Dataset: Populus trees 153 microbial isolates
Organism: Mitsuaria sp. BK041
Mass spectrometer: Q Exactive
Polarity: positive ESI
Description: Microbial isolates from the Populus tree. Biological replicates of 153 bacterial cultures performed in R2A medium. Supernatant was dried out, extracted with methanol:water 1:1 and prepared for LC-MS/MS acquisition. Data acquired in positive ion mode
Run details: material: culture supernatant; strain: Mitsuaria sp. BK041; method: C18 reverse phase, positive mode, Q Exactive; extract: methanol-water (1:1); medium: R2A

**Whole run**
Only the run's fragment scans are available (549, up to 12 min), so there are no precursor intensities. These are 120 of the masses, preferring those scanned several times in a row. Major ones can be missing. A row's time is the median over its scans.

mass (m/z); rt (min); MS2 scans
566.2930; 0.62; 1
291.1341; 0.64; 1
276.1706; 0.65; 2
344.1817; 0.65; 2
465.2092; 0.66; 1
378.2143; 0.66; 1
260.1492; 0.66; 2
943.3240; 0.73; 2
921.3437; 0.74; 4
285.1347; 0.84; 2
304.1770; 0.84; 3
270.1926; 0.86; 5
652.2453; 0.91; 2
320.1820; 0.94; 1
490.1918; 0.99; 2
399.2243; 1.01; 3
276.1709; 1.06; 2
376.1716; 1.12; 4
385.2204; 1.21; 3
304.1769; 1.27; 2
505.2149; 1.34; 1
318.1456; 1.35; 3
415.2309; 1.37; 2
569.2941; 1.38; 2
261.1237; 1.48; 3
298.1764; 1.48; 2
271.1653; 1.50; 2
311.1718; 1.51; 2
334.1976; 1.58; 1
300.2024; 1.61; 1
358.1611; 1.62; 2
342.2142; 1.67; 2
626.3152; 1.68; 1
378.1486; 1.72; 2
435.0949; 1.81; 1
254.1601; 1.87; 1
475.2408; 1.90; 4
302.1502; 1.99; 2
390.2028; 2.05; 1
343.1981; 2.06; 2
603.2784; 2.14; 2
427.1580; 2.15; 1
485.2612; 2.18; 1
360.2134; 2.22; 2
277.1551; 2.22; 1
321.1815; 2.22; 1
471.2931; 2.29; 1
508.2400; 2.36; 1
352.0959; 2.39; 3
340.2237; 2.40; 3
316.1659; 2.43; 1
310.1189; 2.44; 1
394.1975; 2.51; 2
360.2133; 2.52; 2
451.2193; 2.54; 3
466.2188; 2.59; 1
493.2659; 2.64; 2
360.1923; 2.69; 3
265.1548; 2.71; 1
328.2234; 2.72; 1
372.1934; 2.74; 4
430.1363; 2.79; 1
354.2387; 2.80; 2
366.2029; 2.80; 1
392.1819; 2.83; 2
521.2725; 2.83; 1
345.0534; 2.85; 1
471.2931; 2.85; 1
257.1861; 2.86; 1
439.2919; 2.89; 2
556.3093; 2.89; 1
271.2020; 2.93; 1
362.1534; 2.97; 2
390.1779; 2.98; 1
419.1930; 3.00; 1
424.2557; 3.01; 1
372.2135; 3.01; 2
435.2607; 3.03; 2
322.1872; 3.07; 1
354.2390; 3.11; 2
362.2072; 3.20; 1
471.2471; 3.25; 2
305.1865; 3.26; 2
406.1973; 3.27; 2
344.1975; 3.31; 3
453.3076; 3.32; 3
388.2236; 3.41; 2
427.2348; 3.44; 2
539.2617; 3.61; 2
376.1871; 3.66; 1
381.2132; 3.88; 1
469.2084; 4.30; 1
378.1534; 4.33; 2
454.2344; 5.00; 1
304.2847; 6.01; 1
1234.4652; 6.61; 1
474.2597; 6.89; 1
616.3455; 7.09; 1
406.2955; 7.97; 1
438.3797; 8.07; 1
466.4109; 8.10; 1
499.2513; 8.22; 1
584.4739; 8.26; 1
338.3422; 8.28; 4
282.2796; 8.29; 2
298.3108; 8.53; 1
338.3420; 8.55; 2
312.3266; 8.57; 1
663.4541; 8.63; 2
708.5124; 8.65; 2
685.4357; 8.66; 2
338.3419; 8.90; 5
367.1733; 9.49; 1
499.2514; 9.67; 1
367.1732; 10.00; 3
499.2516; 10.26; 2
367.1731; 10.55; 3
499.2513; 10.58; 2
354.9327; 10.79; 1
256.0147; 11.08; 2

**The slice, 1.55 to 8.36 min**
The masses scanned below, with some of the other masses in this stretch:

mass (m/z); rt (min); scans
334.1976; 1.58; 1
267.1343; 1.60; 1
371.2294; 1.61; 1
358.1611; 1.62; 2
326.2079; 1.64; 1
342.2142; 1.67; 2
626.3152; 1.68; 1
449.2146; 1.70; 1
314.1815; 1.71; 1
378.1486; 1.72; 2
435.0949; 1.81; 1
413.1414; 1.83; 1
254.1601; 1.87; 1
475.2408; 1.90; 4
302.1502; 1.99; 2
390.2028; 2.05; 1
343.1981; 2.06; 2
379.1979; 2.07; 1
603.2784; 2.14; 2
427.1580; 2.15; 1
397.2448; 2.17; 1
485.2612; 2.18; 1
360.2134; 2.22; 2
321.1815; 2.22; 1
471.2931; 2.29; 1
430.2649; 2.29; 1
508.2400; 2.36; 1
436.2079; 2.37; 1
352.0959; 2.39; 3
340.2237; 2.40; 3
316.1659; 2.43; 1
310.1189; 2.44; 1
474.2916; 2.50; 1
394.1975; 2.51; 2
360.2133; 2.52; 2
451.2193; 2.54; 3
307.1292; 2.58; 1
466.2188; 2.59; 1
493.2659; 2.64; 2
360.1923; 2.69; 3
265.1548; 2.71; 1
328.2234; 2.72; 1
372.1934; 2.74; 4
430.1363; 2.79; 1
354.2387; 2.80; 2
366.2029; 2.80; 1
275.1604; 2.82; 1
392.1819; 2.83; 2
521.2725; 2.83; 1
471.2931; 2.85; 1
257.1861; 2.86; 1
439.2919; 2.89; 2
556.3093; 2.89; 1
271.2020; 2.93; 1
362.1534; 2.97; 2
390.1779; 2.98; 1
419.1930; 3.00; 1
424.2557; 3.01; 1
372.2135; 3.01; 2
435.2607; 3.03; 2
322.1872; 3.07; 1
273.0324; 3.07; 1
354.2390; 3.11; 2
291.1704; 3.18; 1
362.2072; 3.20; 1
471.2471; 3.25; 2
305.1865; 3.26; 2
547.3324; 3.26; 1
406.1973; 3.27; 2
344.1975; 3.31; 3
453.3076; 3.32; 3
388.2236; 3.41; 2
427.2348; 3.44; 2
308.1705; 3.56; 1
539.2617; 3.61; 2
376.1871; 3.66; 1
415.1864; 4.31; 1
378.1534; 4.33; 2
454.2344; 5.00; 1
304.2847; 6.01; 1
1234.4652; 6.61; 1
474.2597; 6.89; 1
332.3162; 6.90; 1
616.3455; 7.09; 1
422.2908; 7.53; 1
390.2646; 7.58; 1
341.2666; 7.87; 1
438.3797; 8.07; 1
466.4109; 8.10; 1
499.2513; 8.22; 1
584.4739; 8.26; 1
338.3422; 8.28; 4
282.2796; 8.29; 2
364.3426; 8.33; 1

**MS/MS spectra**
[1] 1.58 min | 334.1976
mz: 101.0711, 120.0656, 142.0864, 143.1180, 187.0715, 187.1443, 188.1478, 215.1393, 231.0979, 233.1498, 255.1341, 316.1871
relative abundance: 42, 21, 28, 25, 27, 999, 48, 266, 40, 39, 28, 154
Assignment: C14H28N3O6+; most likely C14H27N3O6 as [M+H]+. No structure assigned. (p = 0.96). Likely class: Polypeptides.
Possible structures for C14H27N3O6 [M+H]+ (probability):
  0.19 Thr-Leu-Thr, CC(C)CC(NC(=O)C(N)C(C)O)C(=O)NC(C(=O)O)C(C)O
  0.11 Thr-Ile-Thr, CCC(C)C(NC(=O)C(N)C(C)O)C(=O)NC(C(=O)O)C(C)O
  0.70 not listed
Peak formulas, by exact mass:
  316.1871 C14H26N3O5+ (loss of H2O)
  215.1393 C10H19N2O3+
  187.1443 C9H19N2O2+
  101.0711 C4H9N2O+

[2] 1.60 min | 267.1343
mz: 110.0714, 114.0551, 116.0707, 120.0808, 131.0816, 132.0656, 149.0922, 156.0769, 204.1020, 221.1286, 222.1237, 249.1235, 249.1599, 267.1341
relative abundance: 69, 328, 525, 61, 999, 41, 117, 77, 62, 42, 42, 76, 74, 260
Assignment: C13H19N2O4+; most likely C13H18N2O4 as [M+H]+. No structure assigned. (p = 0.95).
Possible structures for C13H18N2O4 [M+H]+ (probability):
  0.22 NC(CCCN(O)C(=O)Cc1ccccc1)C(=O)O (in silico)
  0.04 2-amino-5-[(2-phenylacetyl)oxyamino]pentanoic acid, NC(CCCNOC(=O)Cc1ccccc1)C(=O)O
  0.74 not listed
Peak formulas, by exact mass:
  267.1341 precursor
  249.1235 C13H17N2O3+ (loss of H2O)
  221.1286 C12H17N2O2+ (loss of CH2O2)
  204.1020 C12H14NO2+ (loss of CH5NO2)
  149.0922 C5H13N2O3+
  132.0656 C5H10NO3+
  131.0816 C5H11N2O2+
  120.0808 C8H10N+
  116.0707 C5H10NO2+
  114.0551 C5H8NO2+

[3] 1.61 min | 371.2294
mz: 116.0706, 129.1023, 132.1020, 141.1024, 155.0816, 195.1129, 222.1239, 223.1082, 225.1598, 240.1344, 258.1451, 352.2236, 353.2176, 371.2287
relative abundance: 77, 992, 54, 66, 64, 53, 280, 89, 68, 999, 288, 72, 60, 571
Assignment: Composition C17H31N4O5+; not identified further. (p = 1.00).
Peak formulas, by exact mass:
  371.2287 precursor
  353.2176 C17H29N4O4+ (loss of H2O)
  258.1451 C11H20N3O4+
  240.1344 C11H18N3O3+
  225.1598 C12H21N2O2+
  223.1082 C11H15N2O3+
  222.1239 C11H16N3O2+
  195.1129 C10H15N2O2+
  155.0816 C7H11N2O2+
  141.1024 C7H13N2O+
  132.1020 C6H14NO2+
  129.1023 C6H13N2O+
  116.0706 C5H10NO2+

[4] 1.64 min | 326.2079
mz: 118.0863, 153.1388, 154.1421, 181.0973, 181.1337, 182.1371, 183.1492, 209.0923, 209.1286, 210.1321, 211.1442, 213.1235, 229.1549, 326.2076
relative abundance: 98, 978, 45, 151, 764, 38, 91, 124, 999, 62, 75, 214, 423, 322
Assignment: C16H28N3O4+; most likely C16H27N3O4 as [M+H]+. No structure assigned. (p = 1.00).
Peak formulas, by exact mass:
  326.2076 precursor
  229.1549 C11H21N2O3+ (loss of C5H7NO)
  213.1235 C10H17N2O3+
  211.1442 C11H19N2O2+
  209.1286 C11H17N2O2+
  209.0923 C10H13N2O3+
  183.1492 C10H19N2O+
  181.1337 C10H17N2O+
  181.0973 C9H13N2O2+
  153.1388 C9H17N2+
  118.0863 C5H12NO2+

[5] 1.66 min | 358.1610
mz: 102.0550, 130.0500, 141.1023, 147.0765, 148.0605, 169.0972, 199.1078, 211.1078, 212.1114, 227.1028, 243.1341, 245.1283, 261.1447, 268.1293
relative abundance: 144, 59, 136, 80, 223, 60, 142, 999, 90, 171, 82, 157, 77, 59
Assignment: Tentative composition C15H24N3O7+. (p = 0.53).
Peak formulas, by exact mass:
  268.1293 C12H18N3O4+ (loss of C3H6O3)
  261.1447 C11H21N2O5+ (loss of C4H3NO2)
  245.1283 C14H17N2O2+
  243.1341 C11H19N2O4+
  227.1028 C10H15N2O4+
  211.1078 C10H15N2O3+
  199.1078 C9H15N2O3+
  169.0972 C8H13N2O2+
  148.0605 C5H10NO4+
  147.0765 C5H11N2O3+
  141.1023 C7H13N2O+
  130.0500 C5H8NO3+
  102.0550 C4H8NO2+

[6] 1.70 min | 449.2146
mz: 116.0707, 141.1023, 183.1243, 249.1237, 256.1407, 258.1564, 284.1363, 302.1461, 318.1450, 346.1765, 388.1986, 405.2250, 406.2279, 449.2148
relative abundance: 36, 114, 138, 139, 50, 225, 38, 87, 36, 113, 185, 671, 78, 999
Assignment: C20H29N6O6+; most likely C20H28N6O6 as [M+H]+. No structure assigned. (p = 0.97).
Peak formulas, by exact mass:
  449.2148 precursor
  405.2250 C19H29N6O4+ (loss of CO2)
  388.1986 C19H26N5O4+ (loss of CH3NO2)
  346.1765 C18H24N3O4+
  318.1450 C16H20N3O4+
  302.1461 C11H20N5O5+
  284.1363 C11H18N5O4+
  258.1564 C10H20N5O3+
  256.1407 C10H18N5O3+
  249.1237 C13H17N2O3+
  183.1243 C8H15N4O+
  141.1023 C7H13N2O+
  116.0707 C5H10NO2+

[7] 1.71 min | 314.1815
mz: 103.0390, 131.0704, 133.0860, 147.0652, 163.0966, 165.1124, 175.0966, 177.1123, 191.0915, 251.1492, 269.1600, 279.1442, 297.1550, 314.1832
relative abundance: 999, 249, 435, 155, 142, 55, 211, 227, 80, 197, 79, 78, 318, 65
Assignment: C12H28NO8+; most likely C12H24O8 as [M+NH4]+. No structure assigned. (p = 0.97).
Peak formulas, by exact mass:
  314.1832 precursor
  297.1550 C12H25O8+ (loss of NH3)
  279.1442 C12H23O7+ (loss of H2O + NH3)
  269.1600 C11H25O7+ (loss of CH3NO)
  251.1492 C11H23O6+ (loss of CH5NO2)
  177.1123 C8H17O4+
  165.1124 C7H17O4+
  163.0966 C7H15O4+
  147.0652 C6H11O4+
  133.0860 C6H13O3+
  131.0704 C6H11O3+
  103.0390 C4H7O3+

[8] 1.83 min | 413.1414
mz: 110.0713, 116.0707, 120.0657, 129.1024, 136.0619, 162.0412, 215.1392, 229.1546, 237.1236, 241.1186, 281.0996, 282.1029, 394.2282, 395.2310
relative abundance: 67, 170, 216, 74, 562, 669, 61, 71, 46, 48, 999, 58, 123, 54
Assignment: Likely N6-Threonylcarbamoyladenosine, CC(O)C(NC(=O)Nc1ncnc2c1ncn2C1OC(CO)C(O)C1O)C(=O)O (C15H20N6O8, [M+H]+). (p = 0.71). Likely class: Purine nucleosides.
Possible structures for C15H20N6O8 [M+H]+ (probability):
  0.71 N6-Threonylcarbamoyladenosine, CC(O)C(NC(=O)Nc1ncnc2c1ncn2C1OC(CO)C(O)C1O)C(=O)O
  0.29 not listed
Peak formulas, by exact mass:
  281.0996 C10H13N6O4+ from *n1cnc2c(NC(=O)NC(C(=O)O)C(C)O)ncnc21
  241.1186 C11H17N2O4+
  237.1236 C12H17N2O3+
  162.0412 C6H4N5O+
  136.0619 C5H6N5+ protonated adenine
  129.1024 C6H13N2O+
  120.0657 C4H10NO3+ from *NC(C(=O)O)C(C)O
  116.0707 C5H10NO2+
  110.0713 C5H8N3+

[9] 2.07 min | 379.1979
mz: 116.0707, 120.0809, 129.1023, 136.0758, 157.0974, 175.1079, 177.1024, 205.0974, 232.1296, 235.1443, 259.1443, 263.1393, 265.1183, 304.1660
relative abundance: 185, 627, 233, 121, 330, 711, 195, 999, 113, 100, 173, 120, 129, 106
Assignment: C18H27N4O5+; most likely C18H26N4O5 as [M+H]+. No structure assigned. (p = 0.80).
Peak formulas, by exact mass:
  304.1660 C16H22N3O3+ (loss of C2H5NO2)
  265.1183 C13H17N2O4+
  263.1393 C14H19N2O3+
  259.1443 C15H19N2O2+
  235.1443 C13H19N2O2+
  232.1296 C9H18N3O4+
  205.0974 C11H13N2O2+
  177.1024 C10H13N2O+
  175.1079 C7H15N2O3+
  157.0974 C7H13N2O2+
  136.0758 C8H10NO+
  129.1023 C6H13N2O+
  120.0809 C8H10N+
  116.0707 C5H10NO2+

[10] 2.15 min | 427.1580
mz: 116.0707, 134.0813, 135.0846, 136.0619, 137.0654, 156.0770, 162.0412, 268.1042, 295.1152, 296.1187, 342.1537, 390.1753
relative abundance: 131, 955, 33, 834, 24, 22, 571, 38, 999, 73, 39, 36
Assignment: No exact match. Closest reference: N6-Threonylcarbamoyladenosine, CC(O)C(NC(=O)Nc1ncnc2c1ncn2C1OC(CO)C(O)C1O)C(=O)O ([M+H]+ 413.1415), shifted by +14.0157 (+CH2). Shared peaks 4, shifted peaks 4. That gives C16H22N6O8 ([M+H]+). The link is tentative.
Peak formulas, by exact mass:
  295.1152 C11H15N6O4+
  162.0412 C6H4N5O+
  136.0619 C5H6N5+
  134.0813 C5H12NO3+
  116.0707 C5H10NO2+

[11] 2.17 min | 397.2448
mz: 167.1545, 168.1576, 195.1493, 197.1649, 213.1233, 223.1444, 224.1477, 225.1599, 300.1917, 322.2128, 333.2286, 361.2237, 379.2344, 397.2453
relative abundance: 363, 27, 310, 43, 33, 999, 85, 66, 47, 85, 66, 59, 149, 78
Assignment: C19H33N4O5+; most likely C19H32N4O5 as [M+H]+. No structure assigned. (p = 0.86). Likely class: Carboxylic acids and derivatives.
Peak formulas, by exact mass:
  397.2453 precursor
  379.2344 C19H31N4O4+ (loss of H2O)
  361.2237 C19H29N4O3+ (loss of 2 H2O)
  333.2286 C18H29N4O2+ (loss of CH2O2 + H2O)
  322.2128 C17H28N3O3+ (loss of C2H5NO2)
  300.1917 C14H26N3O4+ (loss of C5H7NO)
  225.1599 C12H21N2O2+
  223.1444 C12H19N2O2+
  197.1649 C11H21N2O+
  195.1493 C11H19N2O+
  167.1545 C10H19N2+

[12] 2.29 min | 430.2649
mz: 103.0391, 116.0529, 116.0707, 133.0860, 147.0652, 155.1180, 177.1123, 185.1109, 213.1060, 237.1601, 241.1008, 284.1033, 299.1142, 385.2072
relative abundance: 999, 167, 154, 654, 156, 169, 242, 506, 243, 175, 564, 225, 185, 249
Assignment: C18H40NO10+; most likely C18H36O10 as [M+NH4]+. No structure assigned. (p = 0.91).
Peak formulas, by exact mass:
  385.2072 C16H33O10+ (loss of C2H7N)
  177.1123 C8H17O4+
  147.0652 C6H11O4+
  133.0860 C6H13O3+
  103.0391 C4H7O3+

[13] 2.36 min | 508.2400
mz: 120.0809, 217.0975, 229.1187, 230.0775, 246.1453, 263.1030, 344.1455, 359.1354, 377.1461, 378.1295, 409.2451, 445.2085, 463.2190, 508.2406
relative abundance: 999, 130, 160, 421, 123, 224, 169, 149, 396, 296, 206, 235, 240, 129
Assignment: C23H34N5O8+; most likely C23H33N5O8 as [M+H]+. No structure assigned. (p = 1.00). Likely class: Polypeptides.
Peak formulas, by exact mass:
  508.2406 precursor
  463.2190 C22H31N4O7+ (loss of CH3NO)
  445.2085 C22H29N4O6+ (loss of CH5NO2)
  409.2451 C20H33N4O5+ (loss of C3HNO3)
  378.1295 C17H20N3O7+
  377.1461 C17H21N4O6+
  359.1354 C17H19N4O5+
  344.1455 C14H22N3O7+
  263.1030 C13H15N2O4+
  246.1453 C10H20N3O4+
  230.0775 C8H12N3O5+
  229.1187 C10H17N2O4+
  217.0975 C12H13N2O2+
  120.0809 C8H10N+

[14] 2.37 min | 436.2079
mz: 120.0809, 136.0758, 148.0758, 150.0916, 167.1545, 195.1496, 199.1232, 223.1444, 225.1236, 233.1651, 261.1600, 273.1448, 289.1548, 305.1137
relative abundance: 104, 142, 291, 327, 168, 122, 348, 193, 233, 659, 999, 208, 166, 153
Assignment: C21H30N3O7+; most likely C21H29N3O7 as [M+H]+. No structure assigned. (p = 0.95).
Peak formulas, by exact mass:
  305.1137 C15H17N2O5+
  289.1548 C16H21N2O3+
  273.1448 C12H21N2O5+
  261.1600 C15H21N2O2+
  233.1651 C14H21N2O+
  225.1236 C11H17N2O3+
  223.1444 C12H19N2O2+
  199.1232 C13H15N2+
  195.1496 C11H19N2O+
  167.1545 C10H19N2+
  150.0916 C9H12NO+
  148.0758 C9H10NO+
  136.0758 C8H10NO+
  120.0809 C8H10N+

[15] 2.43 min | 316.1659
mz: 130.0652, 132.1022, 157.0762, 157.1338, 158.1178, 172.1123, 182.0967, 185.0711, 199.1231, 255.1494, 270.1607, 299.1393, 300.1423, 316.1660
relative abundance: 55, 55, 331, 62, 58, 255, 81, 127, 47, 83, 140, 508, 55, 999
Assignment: Composition C17H22N3O3+; not identified further. (p = 0.99).
Peak formulas, by exact mass:
  316.1660 precursor
  299.1393 C17H19N2O3+ (loss of NH3)
  270.1607 C16H20N3O+ (loss of CH2O2)
  255.1494 C16H19N2O+ (loss of CH3NO2)
  199.1231 C13H15N2+
  185.0711 C11H9N2O+
  182.0967 C13H12N+
  172.1123 C12H14N+
  158.1178 C8H16NO2+
  157.1338 C8H17N2O+
  157.0762 C10H9N2+
  132.1022 C6H14NO2+
  130.0652 C9H8N+

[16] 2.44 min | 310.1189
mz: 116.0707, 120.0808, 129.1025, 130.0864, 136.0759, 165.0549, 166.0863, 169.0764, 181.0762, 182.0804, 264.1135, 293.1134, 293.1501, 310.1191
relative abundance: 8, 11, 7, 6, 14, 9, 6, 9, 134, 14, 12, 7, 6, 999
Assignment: Tentative composition C17H16N3O3+. (p = 0.77).
Peak formulas, by exact mass:
  310.1191 precursor
  264.1135 C16H14N3O+ (loss of CH2O2)
  181.0762 C12H9N2+
  169.0764 C11H9N2+
  166.0863 C9H12NO2+
  165.0549 C9H9O3+
  136.0759 C8H10NO+
  120.0808 C8H10N+
  116.0707 C5H10NO2+

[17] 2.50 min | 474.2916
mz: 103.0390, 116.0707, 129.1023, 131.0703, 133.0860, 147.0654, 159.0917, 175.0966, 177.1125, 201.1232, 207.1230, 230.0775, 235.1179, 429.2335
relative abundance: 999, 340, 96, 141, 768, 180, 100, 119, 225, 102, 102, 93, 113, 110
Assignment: Composition C20H44NO11+; not identified further. (p = 0.98).
Peak formulas, by exact mass:
  429.2335 C18H37O11+ (loss of C2H7N)
  235.1179 C10H19O6+
  207.1230 C9H19O5+
  177.1125 C8H17O4+
  175.0966 C8H15O4+
  147.0654 C6H11O4+
  133.0860 C6H13O3+
  131.0703 C6H11O3+
  103.0390 C4H7O3+

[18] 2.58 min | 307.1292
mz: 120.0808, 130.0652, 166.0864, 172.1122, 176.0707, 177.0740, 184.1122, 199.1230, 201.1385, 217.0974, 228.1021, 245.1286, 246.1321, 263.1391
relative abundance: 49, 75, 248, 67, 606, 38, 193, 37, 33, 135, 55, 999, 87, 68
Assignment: C15H19N2O5+; most likely C15H18N2O5 as [M+H]+. No structure assigned. (p = 0.75).
Possible structures for C15H18N2O5 [M+H]+ (probability):
  0.27 O=C(O)C(Cc1ccccc1)NC(=O)C1CCCN1C(=O)O
  0.06 Carbobenzoxyglycyl-proline, O=C(NCC(=O)N1CCCC1C(=O)O)OCc1ccccc1
  0.67 not listed
Peak formulas, by exact mass:
  263.1391 C14H19N2O3+ (loss of CO2)
  245.1286 C14H17N2O2+ (loss of CH2O3)
  228.1021 C14H14NO2+ (loss of CH5NO3)
  217.0974 C12H13N2O2+ (loss of C3H6O3)
  184.1122 C13H14N+
  176.0707 C10H10NO2+
  172.1122 C12H14N+
  166.0864 C9H12NO2+
  130.0652 C9H8N+
  120.0808 C8H10N+

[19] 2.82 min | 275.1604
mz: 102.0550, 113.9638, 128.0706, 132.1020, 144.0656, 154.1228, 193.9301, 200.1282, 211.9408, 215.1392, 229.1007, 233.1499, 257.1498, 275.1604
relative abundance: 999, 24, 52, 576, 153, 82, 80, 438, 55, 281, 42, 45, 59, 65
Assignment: C12H23N2O5+; most likely C12H22N2O5 as [M+H]+. No structure assigned. (p = 0.99). Likely class: Carboxylic acids and derivatives.
Peak formulas, by exact mass:
  275.1604 precursor
  257.1498 C12H21N2O4+ (loss of H2O)
  233.1499 C10H21N2O4+ (loss of C2H2O)
  215.1392 C10H19N2O3+ (loss of C2H4O2)
  200.1282 C10H18NO3+ (loss of C2H5NO2)
  154.1228 C9H16NO+
  144.0656 C6H10NO3+
  132.1020 C6H14NO2+
  128.0706 C6H10NO2+
  102.0550 C4H8NO2+

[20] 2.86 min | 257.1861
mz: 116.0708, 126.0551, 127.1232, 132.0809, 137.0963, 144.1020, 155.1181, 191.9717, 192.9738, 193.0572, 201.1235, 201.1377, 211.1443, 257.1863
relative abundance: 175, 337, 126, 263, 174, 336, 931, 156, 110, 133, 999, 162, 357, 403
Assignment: C13H25N2O3+; most likely C13H24N2O3 as [M+H]+. No structure assigned. (p = 0.92).
Peak formulas, by exact mass:
  257.1863 precursor
  211.1443 C11H19N2O2+ (loss of C2H6O)
  201.1235 C9H17N2O3+ (loss of C4H8)
  155.1181 C8H15N2O+
  144.1020 C7H14NO2+
  137.0963 C9H13O+
  132.0809 C9H10N+
  127.1232 C7H15N2+
  126.0551 C6H8NO2+
  116.0708 C5H10NO2+

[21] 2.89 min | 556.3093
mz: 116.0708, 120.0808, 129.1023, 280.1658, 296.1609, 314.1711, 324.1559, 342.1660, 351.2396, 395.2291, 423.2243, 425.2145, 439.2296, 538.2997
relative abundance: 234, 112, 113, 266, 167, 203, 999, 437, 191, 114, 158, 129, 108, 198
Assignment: Mass differences fit H2O to 538.2997. Small ions: 129.1023 C6H13N2O+, 120.0808 C8H10N+, 116.0708 C5H10NO2+.

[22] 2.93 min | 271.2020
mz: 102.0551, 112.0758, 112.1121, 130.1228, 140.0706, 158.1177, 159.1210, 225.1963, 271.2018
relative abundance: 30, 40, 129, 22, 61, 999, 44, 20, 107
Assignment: C14H27N2O3+; most likely C14H26N2O3 as [M+H]+. No structure assigned. (p = 0.95).
Possible structures for C14H26N2O3 [M+H]+ (probability):
  0.45 CC(C)CC(NC(C)C(=O)NC1CCCC1)C(=O)O
  0.19 CC(C)CC(NC(C)C(=O)N1CCCCC1)C(=O)O
  0.36 not listed
Peak formulas, by exact mass:
  271.2018 precursor
  158.1177 C8H16NO2+
  140.0706 C7H10NO2+
  112.1121 C7H14N+
  112.0758 C6H10NO+

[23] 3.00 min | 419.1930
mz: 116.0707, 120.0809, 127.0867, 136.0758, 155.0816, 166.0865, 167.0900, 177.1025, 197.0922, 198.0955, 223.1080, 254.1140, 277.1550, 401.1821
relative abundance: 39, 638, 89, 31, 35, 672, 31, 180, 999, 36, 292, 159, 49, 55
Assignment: C20H27N4O6+; most likely C20H26N4O6 as [M+H]+. No structure assigned. (p = 0.96).
Peak formulas, by exact mass:
  401.1821 C20H25N4O5+ (loss of H2O)
  277.1550 C15H21N2O3+
  254.1140 C11H16N3O4+
  223.1080 C11H15N2O3+
  197.0922 C9H13N2O3+
  177.1025 C10H13N2O+
  166.0865 C9H12NO2+
  127.0867 C6H11N2O+
  120.0809 C8H10N+

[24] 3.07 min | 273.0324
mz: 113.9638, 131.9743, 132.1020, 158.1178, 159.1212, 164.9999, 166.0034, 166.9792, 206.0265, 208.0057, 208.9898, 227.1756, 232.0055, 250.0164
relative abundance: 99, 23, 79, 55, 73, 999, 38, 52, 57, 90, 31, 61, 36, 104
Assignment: Reads as iron adduct ion (FeC12H13N2O2+). (p = 0.80)

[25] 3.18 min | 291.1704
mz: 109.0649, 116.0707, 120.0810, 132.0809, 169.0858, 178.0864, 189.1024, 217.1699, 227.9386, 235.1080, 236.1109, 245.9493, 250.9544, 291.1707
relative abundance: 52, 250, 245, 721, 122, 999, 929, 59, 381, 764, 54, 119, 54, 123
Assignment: C16H23N2O3+; most likely C16H22N2O3 as [M+H]+. No structure assigned. (p = 0.87).
Peak formulas, by exact mass:
  291.1707 precursor
  235.1080 C12H15N2O3+ (loss of C4H8)
  217.1699 C14H21N2+ (loss of C2H2O3)
  189.1024 C11H13N2O+
  178.0864 C10H12NO2+
  169.0858 C9H13O3+
  132.0809 C9H10N+
  120.0810 C8H10N+
  116.0707 C5H10NO2+
  109.0649 C7H9O+

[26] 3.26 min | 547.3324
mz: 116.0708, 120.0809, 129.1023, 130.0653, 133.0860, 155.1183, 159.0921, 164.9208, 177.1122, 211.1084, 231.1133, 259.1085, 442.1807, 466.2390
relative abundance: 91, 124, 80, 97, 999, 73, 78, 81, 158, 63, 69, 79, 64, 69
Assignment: Small ions: 159.0921 C10H11N2+, 155.1183 C8H15N2O+, 133.0860 C6H13O3+, 130.0653 C9H8N+, 129.1023 C6H13N2O+, 120.0809 C8H10N+, 116.0708 C5H10NO2+.

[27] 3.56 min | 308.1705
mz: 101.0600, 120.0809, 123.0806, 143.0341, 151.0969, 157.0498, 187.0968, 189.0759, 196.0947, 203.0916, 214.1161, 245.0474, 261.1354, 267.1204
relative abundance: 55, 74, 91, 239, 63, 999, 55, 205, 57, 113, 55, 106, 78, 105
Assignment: C13H26NO7+; most likely C13H22O7 as [M+NH4]+. No structure assigned. (p = 0.94).
Peak formulas, by exact mass:
  203.0916 C9H15O5+
  189.0759 C8H13O5+
  187.0968 C9H15O4+
  157.0498 C7H9O4+
  151.0969 C6H15O4+
  143.0341 C6H7O4+
  123.0806 C8H11O+
  101.0600 C5H9O2+

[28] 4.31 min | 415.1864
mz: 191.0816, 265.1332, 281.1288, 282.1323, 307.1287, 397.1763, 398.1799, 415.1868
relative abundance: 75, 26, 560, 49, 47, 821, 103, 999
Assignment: C22H27N2O6+; most likely C22H26N2O6 as [M+H]+. No structure assigned. (p = 0.70).
Peak formulas, by exact mass:
  415.1868 precursor
  397.1763 C22H25N2O5+ (loss of H2O)
  307.1287 C15H19N2O5+
  281.1288 C17H17N2O2+
  191.0816 C10H11N2O2+

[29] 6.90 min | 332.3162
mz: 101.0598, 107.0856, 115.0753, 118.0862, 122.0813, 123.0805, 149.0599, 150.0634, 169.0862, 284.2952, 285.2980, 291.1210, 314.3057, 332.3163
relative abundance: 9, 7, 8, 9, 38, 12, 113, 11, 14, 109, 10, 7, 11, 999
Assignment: Tentative composition C19H42NO3+. (p = 0.85).
Peak formulas, by exact mass:
  332.3163 precursor
  314.3057 C19H40NO2+ (loss of H2O)
  284.2952 C18H38NO+ (loss of CH4O2)
  123.0805 C8H11O+
  122.0813 C4H12NO3+
  118.0862 C5H12NO2+
  115.0753 C6H11O2+
  107.0856 C8H11+
  101.0598 C5H9O2+

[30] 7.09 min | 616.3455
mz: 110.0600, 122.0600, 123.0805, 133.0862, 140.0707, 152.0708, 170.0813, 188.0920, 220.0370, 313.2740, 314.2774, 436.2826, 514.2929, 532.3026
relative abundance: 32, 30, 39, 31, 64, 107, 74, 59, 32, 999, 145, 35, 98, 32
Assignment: C27H55NO12P+; most likely C27H54NO12P as [M+H]+. No structure assigned. (p = 0.93). Likely class: Glycerophospholipids.
Peak formulas, by exact mass:
  514.2929 C26H45NO7P+
  313.2740 C19H37O3+
  188.0920 C8H14NO4+
  170.0813 C8H12NO3+
  152.0708 C8H10NO2+
  140.0707 C7H10NO2+

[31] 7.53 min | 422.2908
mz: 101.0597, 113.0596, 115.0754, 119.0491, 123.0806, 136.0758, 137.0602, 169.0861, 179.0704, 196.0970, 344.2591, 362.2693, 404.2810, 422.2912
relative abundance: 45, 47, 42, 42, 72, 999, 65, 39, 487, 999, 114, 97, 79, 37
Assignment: Level 3: related to the [M+H]+ ion of 3-hydroxytetradecanoyl tyrosine, CCCCCCCCCCCC(O)CC(=O)NC(Cc1ccc(O)cc1)C(=O)O, with +CH2 (+14.0157 Da). (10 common, 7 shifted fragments) Formula C24H39NO5, [M+H]+. Suggests one more CH2 (methylated form or homolog). The formula is firmer than the structure.
Peak formulas, by exact mass:
  422.2912 precursor
  404.2810 C24H38NO4+ (loss of H2O)
  362.2693 C22H36NO3+ (loss of C2H4O2)
  344.2591 C22H34NO2+ (loss of C2H6O3)
  196.0970 C10H14NO3+
  179.0704 C10H11O3+
  137.0602 C8H9O2+
  136.0758 C8H10NO+
  119.0491 C8H7O+

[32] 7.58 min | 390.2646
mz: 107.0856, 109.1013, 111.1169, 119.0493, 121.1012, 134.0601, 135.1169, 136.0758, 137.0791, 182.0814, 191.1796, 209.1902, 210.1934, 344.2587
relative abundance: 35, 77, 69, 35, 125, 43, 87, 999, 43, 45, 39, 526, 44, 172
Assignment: Composition C23H36NO4+; not identified further. (p = 0.97). Likely class: Carboxylic acids and derivatives.
Peak formulas, by exact mass:
  344.2587 C22H34NO2+ (loss of CH2O2)
  209.1902 C14H25O+
  182.0814 C9H12NO3+
  136.0758 C8H10NO+
  135.1169 C10H15+
  134.0601 C8H8NO+
  121.1012 C9H13+
  111.1169 C8H15+
  109.1013 C8H13+

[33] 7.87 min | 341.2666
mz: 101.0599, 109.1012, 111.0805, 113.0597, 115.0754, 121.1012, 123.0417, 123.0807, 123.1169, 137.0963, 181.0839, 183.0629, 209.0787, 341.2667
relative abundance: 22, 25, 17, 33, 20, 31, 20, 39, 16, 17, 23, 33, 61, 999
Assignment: Small ions: 137.0963 C9H13O+, 123.1169 C9H15+, 123.0807 C8H11O+, 121.1012 C9H13+, 115.0754 C6H11O2+, 113.0597 C6H9O2+, 111.0805 C7H11O+, 109.1012 C8H13+, 101.0599 C5H9O2+.

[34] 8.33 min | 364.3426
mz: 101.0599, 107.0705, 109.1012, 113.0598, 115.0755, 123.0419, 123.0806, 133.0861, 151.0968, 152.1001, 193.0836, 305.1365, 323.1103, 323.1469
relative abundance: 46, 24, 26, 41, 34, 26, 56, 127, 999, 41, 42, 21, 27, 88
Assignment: Tentative composition C20H46NO4+. This spectrum alone may not be enough to confirm it. (p = 0.61).
Possible structures for C20H42O4 [M+NH4]+ (probability):
  0.35 1-[2-[2-(2-methoxyethoxy)ethoxy]ethoxy]tridecane, CCCCCCCCCCCCCOCCOCCOCCOC
  0.65 not listed
Peak formulas, by exact mass:
  151.0968 C6H15O4+
  123.0806 C8H11O+
  113.0598 C6H9O2+
  101.0599 C5H9O2+

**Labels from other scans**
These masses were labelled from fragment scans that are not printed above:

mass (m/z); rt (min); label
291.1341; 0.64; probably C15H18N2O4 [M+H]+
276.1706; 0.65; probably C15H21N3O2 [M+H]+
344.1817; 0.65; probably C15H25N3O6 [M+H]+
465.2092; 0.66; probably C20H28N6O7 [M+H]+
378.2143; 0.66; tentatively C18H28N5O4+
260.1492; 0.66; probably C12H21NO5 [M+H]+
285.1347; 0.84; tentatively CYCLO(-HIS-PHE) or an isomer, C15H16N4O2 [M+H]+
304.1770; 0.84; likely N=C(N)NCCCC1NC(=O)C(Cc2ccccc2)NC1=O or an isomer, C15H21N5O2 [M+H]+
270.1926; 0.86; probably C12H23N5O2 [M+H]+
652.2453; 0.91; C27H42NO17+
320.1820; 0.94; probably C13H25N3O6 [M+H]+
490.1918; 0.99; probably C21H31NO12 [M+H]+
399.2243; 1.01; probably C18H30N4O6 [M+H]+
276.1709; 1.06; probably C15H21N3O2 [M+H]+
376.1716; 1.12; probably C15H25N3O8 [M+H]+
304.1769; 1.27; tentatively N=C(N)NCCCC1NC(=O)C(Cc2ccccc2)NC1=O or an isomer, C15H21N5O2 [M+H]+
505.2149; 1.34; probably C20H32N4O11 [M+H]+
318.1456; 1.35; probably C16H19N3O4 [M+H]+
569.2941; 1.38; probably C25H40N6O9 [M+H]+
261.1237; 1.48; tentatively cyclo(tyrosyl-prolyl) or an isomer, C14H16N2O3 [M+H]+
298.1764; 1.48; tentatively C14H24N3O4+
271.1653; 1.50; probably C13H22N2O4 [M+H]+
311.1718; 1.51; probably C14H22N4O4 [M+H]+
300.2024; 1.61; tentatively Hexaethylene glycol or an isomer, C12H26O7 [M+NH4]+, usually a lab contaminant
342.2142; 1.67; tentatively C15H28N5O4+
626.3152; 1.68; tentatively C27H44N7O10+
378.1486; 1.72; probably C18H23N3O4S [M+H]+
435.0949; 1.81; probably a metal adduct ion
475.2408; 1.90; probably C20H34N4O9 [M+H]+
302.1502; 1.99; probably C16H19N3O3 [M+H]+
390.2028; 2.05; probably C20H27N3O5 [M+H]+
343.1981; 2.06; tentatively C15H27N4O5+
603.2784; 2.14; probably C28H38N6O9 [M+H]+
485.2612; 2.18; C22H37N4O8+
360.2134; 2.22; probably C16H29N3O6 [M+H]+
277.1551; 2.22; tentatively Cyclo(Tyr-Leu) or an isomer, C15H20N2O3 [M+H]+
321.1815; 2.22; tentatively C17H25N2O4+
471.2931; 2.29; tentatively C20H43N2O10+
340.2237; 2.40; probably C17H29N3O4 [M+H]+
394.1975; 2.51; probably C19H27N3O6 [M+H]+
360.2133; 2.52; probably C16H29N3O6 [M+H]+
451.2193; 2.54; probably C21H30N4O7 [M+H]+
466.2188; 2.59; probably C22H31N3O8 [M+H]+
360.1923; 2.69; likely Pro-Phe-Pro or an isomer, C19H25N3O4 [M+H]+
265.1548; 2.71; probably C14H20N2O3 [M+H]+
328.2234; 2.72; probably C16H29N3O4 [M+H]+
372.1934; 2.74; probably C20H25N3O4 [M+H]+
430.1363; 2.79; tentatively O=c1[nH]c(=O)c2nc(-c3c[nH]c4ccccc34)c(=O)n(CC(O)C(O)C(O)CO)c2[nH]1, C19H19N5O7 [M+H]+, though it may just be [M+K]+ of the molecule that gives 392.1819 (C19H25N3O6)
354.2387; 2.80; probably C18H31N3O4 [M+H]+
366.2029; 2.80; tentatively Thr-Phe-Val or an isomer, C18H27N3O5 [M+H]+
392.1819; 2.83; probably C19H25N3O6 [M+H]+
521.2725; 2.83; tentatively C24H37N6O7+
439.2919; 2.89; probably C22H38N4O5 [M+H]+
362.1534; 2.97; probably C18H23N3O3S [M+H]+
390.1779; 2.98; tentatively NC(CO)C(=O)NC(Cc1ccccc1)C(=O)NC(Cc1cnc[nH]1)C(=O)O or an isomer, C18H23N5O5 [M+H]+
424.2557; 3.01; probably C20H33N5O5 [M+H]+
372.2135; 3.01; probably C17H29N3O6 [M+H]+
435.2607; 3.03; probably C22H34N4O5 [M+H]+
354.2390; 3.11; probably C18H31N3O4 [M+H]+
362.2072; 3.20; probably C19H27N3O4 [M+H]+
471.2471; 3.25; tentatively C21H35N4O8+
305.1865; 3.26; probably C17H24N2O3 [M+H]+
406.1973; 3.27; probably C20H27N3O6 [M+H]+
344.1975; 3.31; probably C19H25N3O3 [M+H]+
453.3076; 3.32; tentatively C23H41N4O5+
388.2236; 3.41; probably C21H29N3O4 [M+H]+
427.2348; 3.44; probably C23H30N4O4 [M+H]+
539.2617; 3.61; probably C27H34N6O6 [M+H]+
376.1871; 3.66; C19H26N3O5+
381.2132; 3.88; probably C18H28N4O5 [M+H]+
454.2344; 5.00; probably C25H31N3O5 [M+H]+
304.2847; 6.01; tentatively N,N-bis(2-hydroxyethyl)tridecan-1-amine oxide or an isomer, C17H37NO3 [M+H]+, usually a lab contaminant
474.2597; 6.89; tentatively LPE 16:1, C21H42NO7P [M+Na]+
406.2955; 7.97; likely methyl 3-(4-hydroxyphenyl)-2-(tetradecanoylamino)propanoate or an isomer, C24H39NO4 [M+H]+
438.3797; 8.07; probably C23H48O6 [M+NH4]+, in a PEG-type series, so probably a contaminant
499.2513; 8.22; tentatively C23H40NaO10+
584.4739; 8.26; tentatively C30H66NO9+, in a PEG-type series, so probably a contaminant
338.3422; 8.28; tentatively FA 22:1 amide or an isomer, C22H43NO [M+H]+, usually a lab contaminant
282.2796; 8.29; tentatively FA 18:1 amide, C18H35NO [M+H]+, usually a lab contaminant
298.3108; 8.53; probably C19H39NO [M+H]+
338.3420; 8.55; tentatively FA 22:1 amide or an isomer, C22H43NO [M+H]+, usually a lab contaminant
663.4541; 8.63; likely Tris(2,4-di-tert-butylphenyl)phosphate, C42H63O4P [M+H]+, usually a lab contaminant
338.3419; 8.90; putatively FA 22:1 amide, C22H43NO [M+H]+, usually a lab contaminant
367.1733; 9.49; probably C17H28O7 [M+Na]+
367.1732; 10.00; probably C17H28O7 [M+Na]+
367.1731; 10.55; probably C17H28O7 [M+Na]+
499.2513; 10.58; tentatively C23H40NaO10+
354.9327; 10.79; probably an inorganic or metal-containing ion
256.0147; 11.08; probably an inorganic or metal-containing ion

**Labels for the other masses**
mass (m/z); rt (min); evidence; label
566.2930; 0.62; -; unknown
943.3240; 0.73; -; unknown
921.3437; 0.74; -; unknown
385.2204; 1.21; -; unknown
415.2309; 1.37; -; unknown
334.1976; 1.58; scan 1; probably C14H27N3O6 [M+H]+
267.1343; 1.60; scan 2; probably C13H18N2O4 [M+H]+
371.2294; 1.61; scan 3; C17H31N4O5+
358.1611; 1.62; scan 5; tentatively C15H24N3O7+
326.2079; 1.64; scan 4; probably C16H27N3O4 [M+H]+
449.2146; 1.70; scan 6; probably C20H28N6O6 [M+H]+
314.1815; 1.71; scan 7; probably C12H24O8 [M+NH4]+
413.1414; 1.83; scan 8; likely N6-Threonylcarbamoyladenosine, C15H20N6O8 [M+H]+
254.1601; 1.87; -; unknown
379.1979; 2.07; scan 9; probably C18H26N4O5 [M+H]+
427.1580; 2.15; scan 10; probably C16H22N6O8 [M+H]+
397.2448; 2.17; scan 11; probably C19H32N4O5 [M+H]+
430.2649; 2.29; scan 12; probably C18H36O10 [M+NH4]+
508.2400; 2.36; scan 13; probably C23H33N5O8 [M+H]+
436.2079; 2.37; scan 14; probably C21H29N3O7 [M+H]+
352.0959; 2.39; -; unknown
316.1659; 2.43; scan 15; C17H22N3O3+
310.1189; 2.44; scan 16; tentatively C17H16N3O3+
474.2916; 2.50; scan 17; C20H44NO11+
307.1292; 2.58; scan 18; probably C15H18N2O5 [M+H]+
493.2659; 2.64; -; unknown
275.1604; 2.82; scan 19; probably C12H22N2O5 [M+H]+
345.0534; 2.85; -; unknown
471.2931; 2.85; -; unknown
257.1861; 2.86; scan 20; probably C13H24N2O3 [M+H]+
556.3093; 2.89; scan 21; unknown
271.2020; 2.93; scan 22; probably C14H26N2O3 [M+H]+
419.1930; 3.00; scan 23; probably C20H26N4O6 [M+H]+
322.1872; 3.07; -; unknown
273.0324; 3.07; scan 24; probably an iron adduct ion
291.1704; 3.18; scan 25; probably C16H22N2O3 [M+H]+
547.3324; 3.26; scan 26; unknown
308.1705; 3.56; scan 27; probably C13H22O7 [M+NH4]+
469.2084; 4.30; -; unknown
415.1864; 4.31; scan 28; probably C22H26N2O6 [M+H]+
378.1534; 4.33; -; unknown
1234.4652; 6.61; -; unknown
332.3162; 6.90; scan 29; tentatively C19H42NO3+
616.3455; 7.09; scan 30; probably C27H54NO12P [M+H]+
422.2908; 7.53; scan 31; probably C24H39NO5 [M+H]+
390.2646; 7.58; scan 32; C23H36NO4+
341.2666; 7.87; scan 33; unknown
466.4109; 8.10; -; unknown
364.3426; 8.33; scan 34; tentatively C20H46NO4+
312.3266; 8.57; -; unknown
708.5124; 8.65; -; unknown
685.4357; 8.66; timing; probably [M+Na]+ of the molecule that gives 663.4541 (likely Tris(2,4-di-tert-butylphenyl)phosphate), usually a lab contaminant
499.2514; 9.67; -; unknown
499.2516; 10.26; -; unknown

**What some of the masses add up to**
- At 8.63 min, 2 masses probably come from one molecule, likely Tris(2,4-di-tert-butylphenyl)phosphate (C42H63O4P), usually a lab contaminant: 663.4541 [M+H]+ and 685.4357 [M+Na]+.